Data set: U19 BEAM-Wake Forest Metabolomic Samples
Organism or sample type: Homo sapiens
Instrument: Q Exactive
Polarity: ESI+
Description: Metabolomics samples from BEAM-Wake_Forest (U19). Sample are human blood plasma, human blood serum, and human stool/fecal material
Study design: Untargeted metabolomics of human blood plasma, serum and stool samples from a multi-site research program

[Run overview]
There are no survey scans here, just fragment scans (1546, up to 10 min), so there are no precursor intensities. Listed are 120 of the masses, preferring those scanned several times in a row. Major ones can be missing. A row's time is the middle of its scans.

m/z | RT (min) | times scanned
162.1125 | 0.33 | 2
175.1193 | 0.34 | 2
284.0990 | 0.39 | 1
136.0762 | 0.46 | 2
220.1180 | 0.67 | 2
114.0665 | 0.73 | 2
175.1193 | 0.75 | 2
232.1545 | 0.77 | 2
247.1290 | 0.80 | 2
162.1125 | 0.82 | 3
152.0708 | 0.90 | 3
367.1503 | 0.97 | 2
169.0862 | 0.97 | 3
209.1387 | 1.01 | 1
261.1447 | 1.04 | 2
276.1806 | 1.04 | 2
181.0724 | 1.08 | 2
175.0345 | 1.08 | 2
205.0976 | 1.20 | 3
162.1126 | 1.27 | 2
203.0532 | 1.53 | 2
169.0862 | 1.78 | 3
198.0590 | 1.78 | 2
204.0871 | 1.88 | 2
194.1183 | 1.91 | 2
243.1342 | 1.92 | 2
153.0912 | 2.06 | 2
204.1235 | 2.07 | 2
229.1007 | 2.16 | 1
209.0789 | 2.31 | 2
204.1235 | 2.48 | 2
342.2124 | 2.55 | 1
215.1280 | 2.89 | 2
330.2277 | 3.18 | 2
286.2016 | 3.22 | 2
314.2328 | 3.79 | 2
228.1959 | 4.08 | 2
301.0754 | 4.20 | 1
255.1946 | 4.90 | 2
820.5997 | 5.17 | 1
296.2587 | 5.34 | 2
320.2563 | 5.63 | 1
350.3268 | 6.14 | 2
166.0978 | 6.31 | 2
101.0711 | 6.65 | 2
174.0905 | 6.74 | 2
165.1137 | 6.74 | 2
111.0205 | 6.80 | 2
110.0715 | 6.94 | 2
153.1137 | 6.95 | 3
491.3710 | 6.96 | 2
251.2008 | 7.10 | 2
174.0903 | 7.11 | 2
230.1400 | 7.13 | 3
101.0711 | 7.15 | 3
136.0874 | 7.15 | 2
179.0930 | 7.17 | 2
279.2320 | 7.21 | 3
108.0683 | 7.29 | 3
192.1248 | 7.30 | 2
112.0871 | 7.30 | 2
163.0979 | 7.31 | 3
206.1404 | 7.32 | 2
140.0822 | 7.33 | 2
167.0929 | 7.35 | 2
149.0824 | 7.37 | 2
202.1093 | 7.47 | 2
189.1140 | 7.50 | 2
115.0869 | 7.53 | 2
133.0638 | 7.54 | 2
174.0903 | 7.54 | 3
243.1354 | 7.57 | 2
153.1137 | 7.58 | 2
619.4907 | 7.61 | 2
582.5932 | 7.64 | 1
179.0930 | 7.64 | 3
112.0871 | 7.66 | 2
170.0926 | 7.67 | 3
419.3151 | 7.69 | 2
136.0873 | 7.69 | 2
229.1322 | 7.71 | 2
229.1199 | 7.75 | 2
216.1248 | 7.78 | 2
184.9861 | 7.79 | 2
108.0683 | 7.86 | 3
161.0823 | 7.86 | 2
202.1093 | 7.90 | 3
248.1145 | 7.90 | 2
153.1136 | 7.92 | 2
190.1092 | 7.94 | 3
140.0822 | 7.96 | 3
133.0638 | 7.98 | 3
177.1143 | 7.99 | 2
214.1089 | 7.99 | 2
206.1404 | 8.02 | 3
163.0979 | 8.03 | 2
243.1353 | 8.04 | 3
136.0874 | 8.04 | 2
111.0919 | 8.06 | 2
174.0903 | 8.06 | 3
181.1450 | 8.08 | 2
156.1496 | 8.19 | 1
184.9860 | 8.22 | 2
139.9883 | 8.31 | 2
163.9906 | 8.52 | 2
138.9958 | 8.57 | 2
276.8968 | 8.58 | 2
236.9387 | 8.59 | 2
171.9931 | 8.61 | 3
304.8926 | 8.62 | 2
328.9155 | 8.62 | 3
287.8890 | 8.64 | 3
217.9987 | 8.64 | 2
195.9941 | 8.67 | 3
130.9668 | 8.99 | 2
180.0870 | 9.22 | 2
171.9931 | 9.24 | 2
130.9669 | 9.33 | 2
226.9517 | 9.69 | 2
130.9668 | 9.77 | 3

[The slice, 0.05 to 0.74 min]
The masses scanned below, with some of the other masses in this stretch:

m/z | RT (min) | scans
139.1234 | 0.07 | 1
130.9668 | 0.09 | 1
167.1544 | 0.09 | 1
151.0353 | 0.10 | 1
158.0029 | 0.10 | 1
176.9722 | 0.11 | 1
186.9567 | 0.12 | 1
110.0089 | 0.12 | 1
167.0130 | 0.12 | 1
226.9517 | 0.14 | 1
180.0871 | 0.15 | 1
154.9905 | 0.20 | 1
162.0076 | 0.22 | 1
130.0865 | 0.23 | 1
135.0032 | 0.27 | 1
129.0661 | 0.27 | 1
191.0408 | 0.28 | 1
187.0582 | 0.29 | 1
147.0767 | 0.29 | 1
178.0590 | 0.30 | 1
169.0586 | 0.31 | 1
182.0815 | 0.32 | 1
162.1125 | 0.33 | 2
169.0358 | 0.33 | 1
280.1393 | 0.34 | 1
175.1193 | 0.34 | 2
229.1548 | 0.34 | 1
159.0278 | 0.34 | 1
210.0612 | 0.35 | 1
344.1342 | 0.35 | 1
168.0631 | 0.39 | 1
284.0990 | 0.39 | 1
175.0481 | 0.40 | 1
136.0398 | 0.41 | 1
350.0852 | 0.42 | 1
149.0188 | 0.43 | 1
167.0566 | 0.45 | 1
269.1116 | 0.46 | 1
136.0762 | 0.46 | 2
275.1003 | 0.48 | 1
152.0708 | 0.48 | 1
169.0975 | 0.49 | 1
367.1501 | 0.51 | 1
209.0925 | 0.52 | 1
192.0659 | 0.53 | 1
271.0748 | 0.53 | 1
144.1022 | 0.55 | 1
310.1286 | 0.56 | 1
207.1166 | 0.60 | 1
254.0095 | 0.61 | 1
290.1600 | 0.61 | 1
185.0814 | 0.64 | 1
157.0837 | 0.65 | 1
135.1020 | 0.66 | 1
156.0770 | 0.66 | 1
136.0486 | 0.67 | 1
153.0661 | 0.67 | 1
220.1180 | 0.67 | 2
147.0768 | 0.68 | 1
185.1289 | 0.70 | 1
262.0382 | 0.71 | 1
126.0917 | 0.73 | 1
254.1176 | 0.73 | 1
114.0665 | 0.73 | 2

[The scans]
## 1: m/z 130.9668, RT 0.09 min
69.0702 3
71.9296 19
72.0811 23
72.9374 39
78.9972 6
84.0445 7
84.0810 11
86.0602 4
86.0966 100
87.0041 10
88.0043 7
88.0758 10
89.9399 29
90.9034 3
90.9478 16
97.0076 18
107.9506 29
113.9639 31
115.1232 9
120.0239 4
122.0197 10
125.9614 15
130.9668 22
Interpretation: Probably not a sample metabolite as such: iron adduct ion, FeC2H5NO2+. Confidence 0.97.

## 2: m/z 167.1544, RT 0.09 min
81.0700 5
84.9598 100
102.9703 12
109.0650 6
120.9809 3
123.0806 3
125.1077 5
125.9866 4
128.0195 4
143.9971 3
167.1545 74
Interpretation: Best ion formula, uncertain: C10H19N2+. This spectrum alone may not be enough to confirm it. Some main peaks are unassigned, so the spectrum may be mixed.

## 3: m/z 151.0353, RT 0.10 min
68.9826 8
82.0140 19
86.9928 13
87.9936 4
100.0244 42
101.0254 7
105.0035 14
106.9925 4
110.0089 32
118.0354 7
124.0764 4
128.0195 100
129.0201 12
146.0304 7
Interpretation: Probably not a sample metabolite as such: magnesium adduct ion, MgC5H7N2O2+. Confidence 0.79.

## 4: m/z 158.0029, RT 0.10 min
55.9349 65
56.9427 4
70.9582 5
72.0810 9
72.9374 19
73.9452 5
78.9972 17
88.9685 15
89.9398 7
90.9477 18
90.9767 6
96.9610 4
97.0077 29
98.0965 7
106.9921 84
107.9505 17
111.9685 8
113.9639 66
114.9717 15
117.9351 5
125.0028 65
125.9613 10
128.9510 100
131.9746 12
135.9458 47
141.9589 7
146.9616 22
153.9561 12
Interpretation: Likely inorganic or metal-containing ion. Confidence 0.80.

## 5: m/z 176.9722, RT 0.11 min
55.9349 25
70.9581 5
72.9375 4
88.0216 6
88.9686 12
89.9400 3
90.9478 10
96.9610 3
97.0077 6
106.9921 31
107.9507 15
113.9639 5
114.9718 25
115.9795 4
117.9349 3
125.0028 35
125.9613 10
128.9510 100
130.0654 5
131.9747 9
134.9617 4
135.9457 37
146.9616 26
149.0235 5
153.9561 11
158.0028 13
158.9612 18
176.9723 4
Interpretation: Likely inorganic or metal-containing ion. Confidence 0.80.

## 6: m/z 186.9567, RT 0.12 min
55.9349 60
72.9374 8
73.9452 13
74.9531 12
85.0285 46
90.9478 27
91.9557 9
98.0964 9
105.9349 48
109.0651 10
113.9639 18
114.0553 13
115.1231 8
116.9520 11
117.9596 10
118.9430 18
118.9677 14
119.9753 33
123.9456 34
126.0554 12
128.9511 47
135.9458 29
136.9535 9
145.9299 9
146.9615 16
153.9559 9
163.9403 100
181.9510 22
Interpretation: Likely inorganic or metal-containing ion. Confidence 0.80.

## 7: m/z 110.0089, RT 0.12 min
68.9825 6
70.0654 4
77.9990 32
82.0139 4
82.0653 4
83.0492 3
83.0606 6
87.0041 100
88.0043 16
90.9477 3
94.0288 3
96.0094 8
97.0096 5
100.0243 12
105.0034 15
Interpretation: Probably not a sample metabolite as such: magnesium adduct ion, MgC3H4NO2+. Confidence 0.94.

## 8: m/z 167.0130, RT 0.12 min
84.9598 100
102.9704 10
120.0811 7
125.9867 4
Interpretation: Likely inorganic or metal-containing ion. Confidence 0.80.

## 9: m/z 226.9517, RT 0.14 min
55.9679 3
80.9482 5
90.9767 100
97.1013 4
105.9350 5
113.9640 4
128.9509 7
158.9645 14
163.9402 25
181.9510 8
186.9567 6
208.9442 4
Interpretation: Likely salt cluster ion. Confidence 0.80.

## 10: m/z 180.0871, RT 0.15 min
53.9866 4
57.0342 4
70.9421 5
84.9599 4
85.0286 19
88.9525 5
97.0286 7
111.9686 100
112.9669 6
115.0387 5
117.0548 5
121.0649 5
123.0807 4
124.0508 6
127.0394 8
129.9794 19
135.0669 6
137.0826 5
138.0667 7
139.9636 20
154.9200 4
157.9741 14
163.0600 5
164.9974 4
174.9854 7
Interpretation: Best ion formula, uncertain: C6H14NO5+. A better scan would help confirm this. Some main peaks are unassigned, so the spectrum may be mixed.

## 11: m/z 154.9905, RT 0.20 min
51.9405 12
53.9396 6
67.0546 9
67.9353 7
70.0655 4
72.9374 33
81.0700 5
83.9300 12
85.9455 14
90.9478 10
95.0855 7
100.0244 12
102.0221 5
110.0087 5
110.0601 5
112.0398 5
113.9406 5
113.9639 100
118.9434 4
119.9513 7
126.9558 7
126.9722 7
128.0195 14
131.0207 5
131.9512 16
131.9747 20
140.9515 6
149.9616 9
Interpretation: Likely inorganic or metal-containing ion. Confidence 0.80.

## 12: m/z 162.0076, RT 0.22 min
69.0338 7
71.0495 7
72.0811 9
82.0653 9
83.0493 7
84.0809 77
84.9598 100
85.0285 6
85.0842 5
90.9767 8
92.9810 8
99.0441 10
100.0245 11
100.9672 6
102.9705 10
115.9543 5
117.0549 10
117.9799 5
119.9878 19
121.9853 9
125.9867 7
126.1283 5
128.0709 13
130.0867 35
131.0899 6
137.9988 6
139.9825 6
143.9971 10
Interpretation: Probably not a sample metabolite as such: calcium adduct ion, CaC3H8NO4+. Confidence 0.68.

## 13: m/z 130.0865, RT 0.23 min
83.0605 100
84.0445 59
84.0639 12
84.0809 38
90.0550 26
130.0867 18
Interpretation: Likely formula C6H11NO2 ([M+H]+, ion C6H12NO2+). Confidence 0.96.
Candidates for C6H11NO2 [M+H]+, with the chance of each: Pipecolic acid, O=C(O)C1CCCCN1 0.35 | 2-(prop-1-en-2-ylamino)propanoic acid, C=C(C)NC(C)C(=O)O 0.07 | other 0.58
Peak assignments: 130.0867 = C6H12NO2+ precursor | 90.0550 = C3H8NO2+ loss of C3H4 | 84.0809 = C5H10N+ loss of CH2O2 | 84.0445 = C4H6NO+ loss of C2H6O

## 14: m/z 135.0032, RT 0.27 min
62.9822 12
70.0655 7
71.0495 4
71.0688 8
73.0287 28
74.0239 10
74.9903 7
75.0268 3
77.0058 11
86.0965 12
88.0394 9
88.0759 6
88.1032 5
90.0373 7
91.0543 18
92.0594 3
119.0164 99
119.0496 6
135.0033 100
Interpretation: No confident match or formula.

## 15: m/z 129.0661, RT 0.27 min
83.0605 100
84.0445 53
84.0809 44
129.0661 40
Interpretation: The ion is C5H9N2O2+. Confidence 1.00.
Peak assignments: 129.0661 = C5H9N2O2+ precursor | 84.0445 = C4H6NO+ loss of CH3NO | 83.0605 = C4H7N2+ loss of CH2O2

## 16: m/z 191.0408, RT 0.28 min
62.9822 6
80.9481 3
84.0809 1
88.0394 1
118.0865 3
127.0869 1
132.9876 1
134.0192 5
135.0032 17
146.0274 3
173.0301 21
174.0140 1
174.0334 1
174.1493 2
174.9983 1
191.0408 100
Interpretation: Mass differences fit H2O to 173.0301.

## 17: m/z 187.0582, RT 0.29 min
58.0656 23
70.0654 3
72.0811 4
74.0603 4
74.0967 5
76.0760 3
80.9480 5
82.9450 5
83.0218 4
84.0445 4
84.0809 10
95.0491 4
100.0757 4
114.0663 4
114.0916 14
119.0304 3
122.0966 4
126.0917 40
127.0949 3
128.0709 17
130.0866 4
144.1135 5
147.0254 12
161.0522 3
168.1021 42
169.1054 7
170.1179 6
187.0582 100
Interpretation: Small ions: 114.0663 C4H8N3O+, 95.0491 C6H7O+, 84.0445 C4H6NO+.

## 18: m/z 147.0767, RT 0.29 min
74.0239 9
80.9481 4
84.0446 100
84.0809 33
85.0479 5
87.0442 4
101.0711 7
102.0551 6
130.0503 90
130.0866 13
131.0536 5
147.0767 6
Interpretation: C5H10N2O3, seen as [M+H]+. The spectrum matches Glutamine, C(CC(N)C(=O)O)C(=N)O (MSI level 2).
Peak assignments: 147.0767 = C5H11N2O3+ precursor | 130.0503 = C5H8NO3+ loss of NH3 | 102.0551 = C4H8NO2+ loss of CH3NO | 101.0711 = C4H9N2O+ loss of CH2O2 | 84.0446 = C4H6NO+ loss of CH5NO2

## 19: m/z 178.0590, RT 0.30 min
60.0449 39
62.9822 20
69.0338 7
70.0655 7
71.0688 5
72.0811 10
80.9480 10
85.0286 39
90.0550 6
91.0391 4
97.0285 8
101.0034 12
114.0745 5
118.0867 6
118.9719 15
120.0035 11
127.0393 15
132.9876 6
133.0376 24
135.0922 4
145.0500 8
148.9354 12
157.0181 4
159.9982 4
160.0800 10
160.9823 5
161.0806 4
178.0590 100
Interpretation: Mass differences fit CH3NO to 133.0376. Small ions: 127.0393 C6H7O3+, 97.0285 C5H5O2+, 85.0286 C4H5O2+, 70.0655 C4H8N+, 69.0338 C4H5O+, 60.0449 C2H6NO+.

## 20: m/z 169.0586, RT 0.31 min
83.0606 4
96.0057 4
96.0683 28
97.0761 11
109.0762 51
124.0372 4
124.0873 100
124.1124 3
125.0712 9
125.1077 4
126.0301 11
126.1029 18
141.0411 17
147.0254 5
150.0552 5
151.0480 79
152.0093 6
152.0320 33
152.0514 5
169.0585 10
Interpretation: Elutes with scan 18, and together they fit one molecule, C5H10N2O3, as [M+H]+ there and [M+Na]+ here. That would make the ion C5H10N2NaO3+.

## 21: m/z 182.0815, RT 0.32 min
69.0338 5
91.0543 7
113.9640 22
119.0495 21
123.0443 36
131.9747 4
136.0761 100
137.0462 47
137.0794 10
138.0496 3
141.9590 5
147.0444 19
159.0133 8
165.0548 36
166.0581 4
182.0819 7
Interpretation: [M+H]+ of C9H11NO3, probably Tyrosine, NC(Cc1ccc(O)cc1)C(=O)O. Confidence 0.89.
Candidates for C9H11NO3 [M+H]+, with the chance of each: Tyrosine, NC(Cc1ccc(O)cc1)C(=O)O 0.89 | other 0.11
Peak assignments: 182.0819 = C9H12NO3+ precursor | 165.0548 = C9H9O3+ loss of NH3 | 147.0444 = C9H7O2+ loss of H2O + NH3 | 136.0761 = C8H10NO+ tyrosine immonium | 123.0443 = C7H7O2+ loss of C2H5NO | 119.0495 = C8H7O+ loss of CH5NO2 | 91.0543 = C7H7+ benzyl/tropylium | 69.0338 = C4H5O+ loss of C5H7NO2

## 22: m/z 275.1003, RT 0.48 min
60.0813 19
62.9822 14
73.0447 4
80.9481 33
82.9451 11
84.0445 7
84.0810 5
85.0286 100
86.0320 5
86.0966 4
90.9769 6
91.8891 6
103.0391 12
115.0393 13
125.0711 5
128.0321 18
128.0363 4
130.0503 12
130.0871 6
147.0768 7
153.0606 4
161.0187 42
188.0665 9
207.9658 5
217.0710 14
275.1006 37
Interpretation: Likely formula C12H16N2O4 ([M+Na]+, ion C12H16N2NaO4+). Confidence 0.97.
Candidates for C12H16N2O4 [M+Na]+, with the chance of each: H-Phe-Ser-OH, NC(Cc1ccccc1)C(=O)NC(CO)C(=O)O 0.05 | Ser-phe, NC(CO)C(=O)NC(Cc1ccccc1)C(=O)O 0.05 | other 0.90
Peak assignments: 275.1006 = C12H16N2NaO4+ precursor | 217.0710 = C10H12NNaO3+• | 147.0768 = C5H11N2O3+ loss of C7H5NaO | 130.0871 = C6H12NO2+ loss of C6H4NNaO2 | 130.0503 = C5H8NO3+ loss of C7H8NNaO | 128.0321 = C3H7NNaO3+ loss of C9H9NO | 125.0711 = C6H9N2O+ loss of C6H7NaO3 | 115.0393 = C5H7O3+ loss of C7H9N2NaO | 103.0391 = C4H7O3+ loss of C8H9N2NaO | 86.0966 = C5H12N+ loss of C7H4NNaO4 | 85.0286 = C4H5O2+ loss of C8H11N2NaO2 | 84.0810 = C5H10N+ loss of C7H6NNaO4 | 84.0445 = C4H6NO+ loss of C8H10NNaO3 | 60.0813 = C3H10N+

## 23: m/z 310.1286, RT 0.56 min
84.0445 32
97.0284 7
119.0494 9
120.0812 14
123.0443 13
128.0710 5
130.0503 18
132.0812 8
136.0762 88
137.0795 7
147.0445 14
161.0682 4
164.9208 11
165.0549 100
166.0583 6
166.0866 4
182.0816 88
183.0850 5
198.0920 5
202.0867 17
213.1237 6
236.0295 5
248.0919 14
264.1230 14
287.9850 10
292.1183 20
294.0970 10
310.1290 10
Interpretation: The ion is C15H20NO6+. Confidence 0.99.
Peak assignments: 310.1290 = C15H20NO6+ precursor | 294.0970 = C14H16NO6+ loss of CH4 | 292.1183 = C15H18NO5+ loss of H2O | 264.1230 = C14H18NO4+ loss of CH2O2 | 248.0919 = C13H14NO4+ loss of C2H6O2 | 202.0867 = C12H12NO2+ loss of C3H8O4 | 198.0920 = C13H12NO+ | 182.0816 = C9H12NO3+ loss of C6H8O3 | 165.0549 = C9H9O3+ loss of C6H11NO3 | 147.0445 = C9H7O2+ loss of C6H13NO4 | 136.0762 = C8H10NO+ loss of C7H10O5 | 132.0812 = C9H10N+ loss of C6H10O6 | 130.0503 = C5H8NO3+ loss of C10H12O3 | 128.0710 = C6H10NO2+ loss of C9H10O4 | 123.0443 = C7H7O2+ loss of C8H13NO4 | 120.0812 = C8H10N+ loss of C7H10O6 | 119.0494 = C8H7O+ loss of C7H13NO5 | 97.0284 = C5H5O2+ | 84.0445 = C4H6NO+

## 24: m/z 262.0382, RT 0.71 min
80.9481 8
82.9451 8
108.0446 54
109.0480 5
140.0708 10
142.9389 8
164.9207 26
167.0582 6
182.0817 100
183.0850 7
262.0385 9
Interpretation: Likely formula C9H11NO6S ([M+H]+, ion C9H12NO6S+). Confidence 0.98. Likely class: Organic sulfuric acids and derivatives.
Candidates for C9H11NO6S [M+H]+, with the chance of each: (4-acetamido-2-methoxyphenyl) hydrogen sulfate, COc1cc(NC(C)=O)ccc1OS(=O)(=O)O 0.28 | COc1ccc(NC(C)=O)cc1OS(=O)(=O)O (in silico) 0.15 | other 0.57
Peak assignments: 262.0385 = C9H12NO6S+ precursor | 182.0817 = C9H12NO3+ loss of SO3 | 140.0708 = C7H10NO2+ loss of C2H2O4S | 108.0446 = C6H6NO+ loss of C3H6O5S

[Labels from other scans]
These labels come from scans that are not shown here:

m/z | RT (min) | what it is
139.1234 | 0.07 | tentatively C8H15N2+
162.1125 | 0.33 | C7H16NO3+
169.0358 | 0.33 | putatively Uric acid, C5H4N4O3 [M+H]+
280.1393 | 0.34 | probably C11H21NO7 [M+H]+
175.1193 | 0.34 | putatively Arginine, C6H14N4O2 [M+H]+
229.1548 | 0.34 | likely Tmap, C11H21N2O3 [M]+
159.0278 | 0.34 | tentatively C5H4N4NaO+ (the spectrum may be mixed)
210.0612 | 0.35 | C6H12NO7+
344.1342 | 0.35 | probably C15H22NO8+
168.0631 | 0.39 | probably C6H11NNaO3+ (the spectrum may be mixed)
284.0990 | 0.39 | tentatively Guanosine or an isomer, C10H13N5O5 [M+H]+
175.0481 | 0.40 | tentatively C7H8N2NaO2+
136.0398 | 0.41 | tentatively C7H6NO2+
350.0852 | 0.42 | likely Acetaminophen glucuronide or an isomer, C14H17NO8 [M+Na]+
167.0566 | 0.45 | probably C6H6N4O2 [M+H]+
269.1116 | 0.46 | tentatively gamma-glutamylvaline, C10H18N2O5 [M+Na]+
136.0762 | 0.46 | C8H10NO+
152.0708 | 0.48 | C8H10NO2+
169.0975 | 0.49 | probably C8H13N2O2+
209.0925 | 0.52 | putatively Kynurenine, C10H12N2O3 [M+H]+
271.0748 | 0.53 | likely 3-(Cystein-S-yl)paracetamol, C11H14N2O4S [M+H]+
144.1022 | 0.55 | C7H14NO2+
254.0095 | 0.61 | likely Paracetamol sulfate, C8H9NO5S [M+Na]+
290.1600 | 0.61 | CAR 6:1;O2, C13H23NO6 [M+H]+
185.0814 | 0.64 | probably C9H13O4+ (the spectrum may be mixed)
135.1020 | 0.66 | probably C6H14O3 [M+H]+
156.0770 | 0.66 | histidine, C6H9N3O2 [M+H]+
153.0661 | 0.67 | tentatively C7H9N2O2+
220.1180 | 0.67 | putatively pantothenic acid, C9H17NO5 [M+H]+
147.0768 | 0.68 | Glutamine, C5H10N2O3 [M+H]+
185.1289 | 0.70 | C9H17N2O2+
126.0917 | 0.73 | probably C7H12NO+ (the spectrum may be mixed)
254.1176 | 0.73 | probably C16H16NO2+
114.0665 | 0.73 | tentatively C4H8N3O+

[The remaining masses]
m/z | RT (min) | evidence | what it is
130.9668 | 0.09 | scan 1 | probably an iron adduct ion
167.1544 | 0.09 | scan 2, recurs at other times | tentatively C10H19N2+ (the spectrum may be mixed) (perhaps background, or a peak's tail)
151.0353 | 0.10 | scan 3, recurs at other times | probably a magnesium adduct ion (perhaps background, or a peak's tail)
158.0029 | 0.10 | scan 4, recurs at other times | probably an inorganic or metal-containing ion (perhaps background, or a peak's tail)
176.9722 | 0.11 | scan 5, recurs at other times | probably an inorganic or metal-containing ion (perhaps background, or a peak's tail)
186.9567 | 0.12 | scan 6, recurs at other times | probably an inorganic or metal-containing ion (perhaps background, or a peak's tail)
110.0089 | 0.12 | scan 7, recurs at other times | probably a magnesium adduct ion (perhaps background, or a peak's tail)
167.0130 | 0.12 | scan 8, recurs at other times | probably an inorganic or metal-containing ion (perhaps background, or a peak's tail)
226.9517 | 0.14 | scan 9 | probably a salt cluster ion
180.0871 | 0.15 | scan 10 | tentatively C6H14NO5+ (the spectrum may be mixed)
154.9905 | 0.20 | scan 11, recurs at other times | probably an inorganic or metal-containing ion (perhaps background, or a peak's tail)
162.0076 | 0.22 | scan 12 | probably a calcium adduct ion
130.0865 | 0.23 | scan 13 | probably C6H11NO2 [M+H]+
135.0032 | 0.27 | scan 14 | not assigned
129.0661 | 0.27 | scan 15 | C5H9N2O2+
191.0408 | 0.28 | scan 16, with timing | probably [M+2Na-H]+ of the molecule that gives 147.0767 (putatively Glutamine)
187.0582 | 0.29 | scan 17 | not assigned
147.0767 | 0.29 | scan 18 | putatively Glutamine, C5H10N2O3 [M+H]+
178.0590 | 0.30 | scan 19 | not assigned
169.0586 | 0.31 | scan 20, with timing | probably [M+Na]+ of the molecule that gives 147.0767 (putatively Glutamine)
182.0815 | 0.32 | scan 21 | likely Tyrosine, C9H11NO3 [M+H]+
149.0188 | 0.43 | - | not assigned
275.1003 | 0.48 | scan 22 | probably C12H16N2O4 [M+Na]+
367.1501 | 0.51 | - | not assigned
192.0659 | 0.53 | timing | probably [M+H-NH3]+ of the molecule that gives 209.0925 (putatively Kynurenine)
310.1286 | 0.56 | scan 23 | C15H20NO6+
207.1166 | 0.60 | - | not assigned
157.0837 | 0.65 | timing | probably [M+Na]+ of the molecule that gives 135.1020 (C6H14O3)
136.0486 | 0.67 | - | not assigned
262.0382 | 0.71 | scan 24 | probably C9H11NO6S [M+H]+

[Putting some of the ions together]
- At 0.29 min, 3 masses probably come from one molecule, putatively Glutamine (C5H10N2O3): 147.0767 [M+H]+, 169.0586 [M+Na]+ and 191.0408 [M+2Na-H]+.
- At 0.52 min, 2 masses probably come from one molecule, putatively Kynurenine (C10H12N2O3): 209.0925 [M+H]+ and 192.0659 [M+H-NH3]+.
- At 0.66 min, 2 masses probably come from one molecule, C6H14O3: 135.1020 [M+H]+ and 157.0837 [M+Na]+.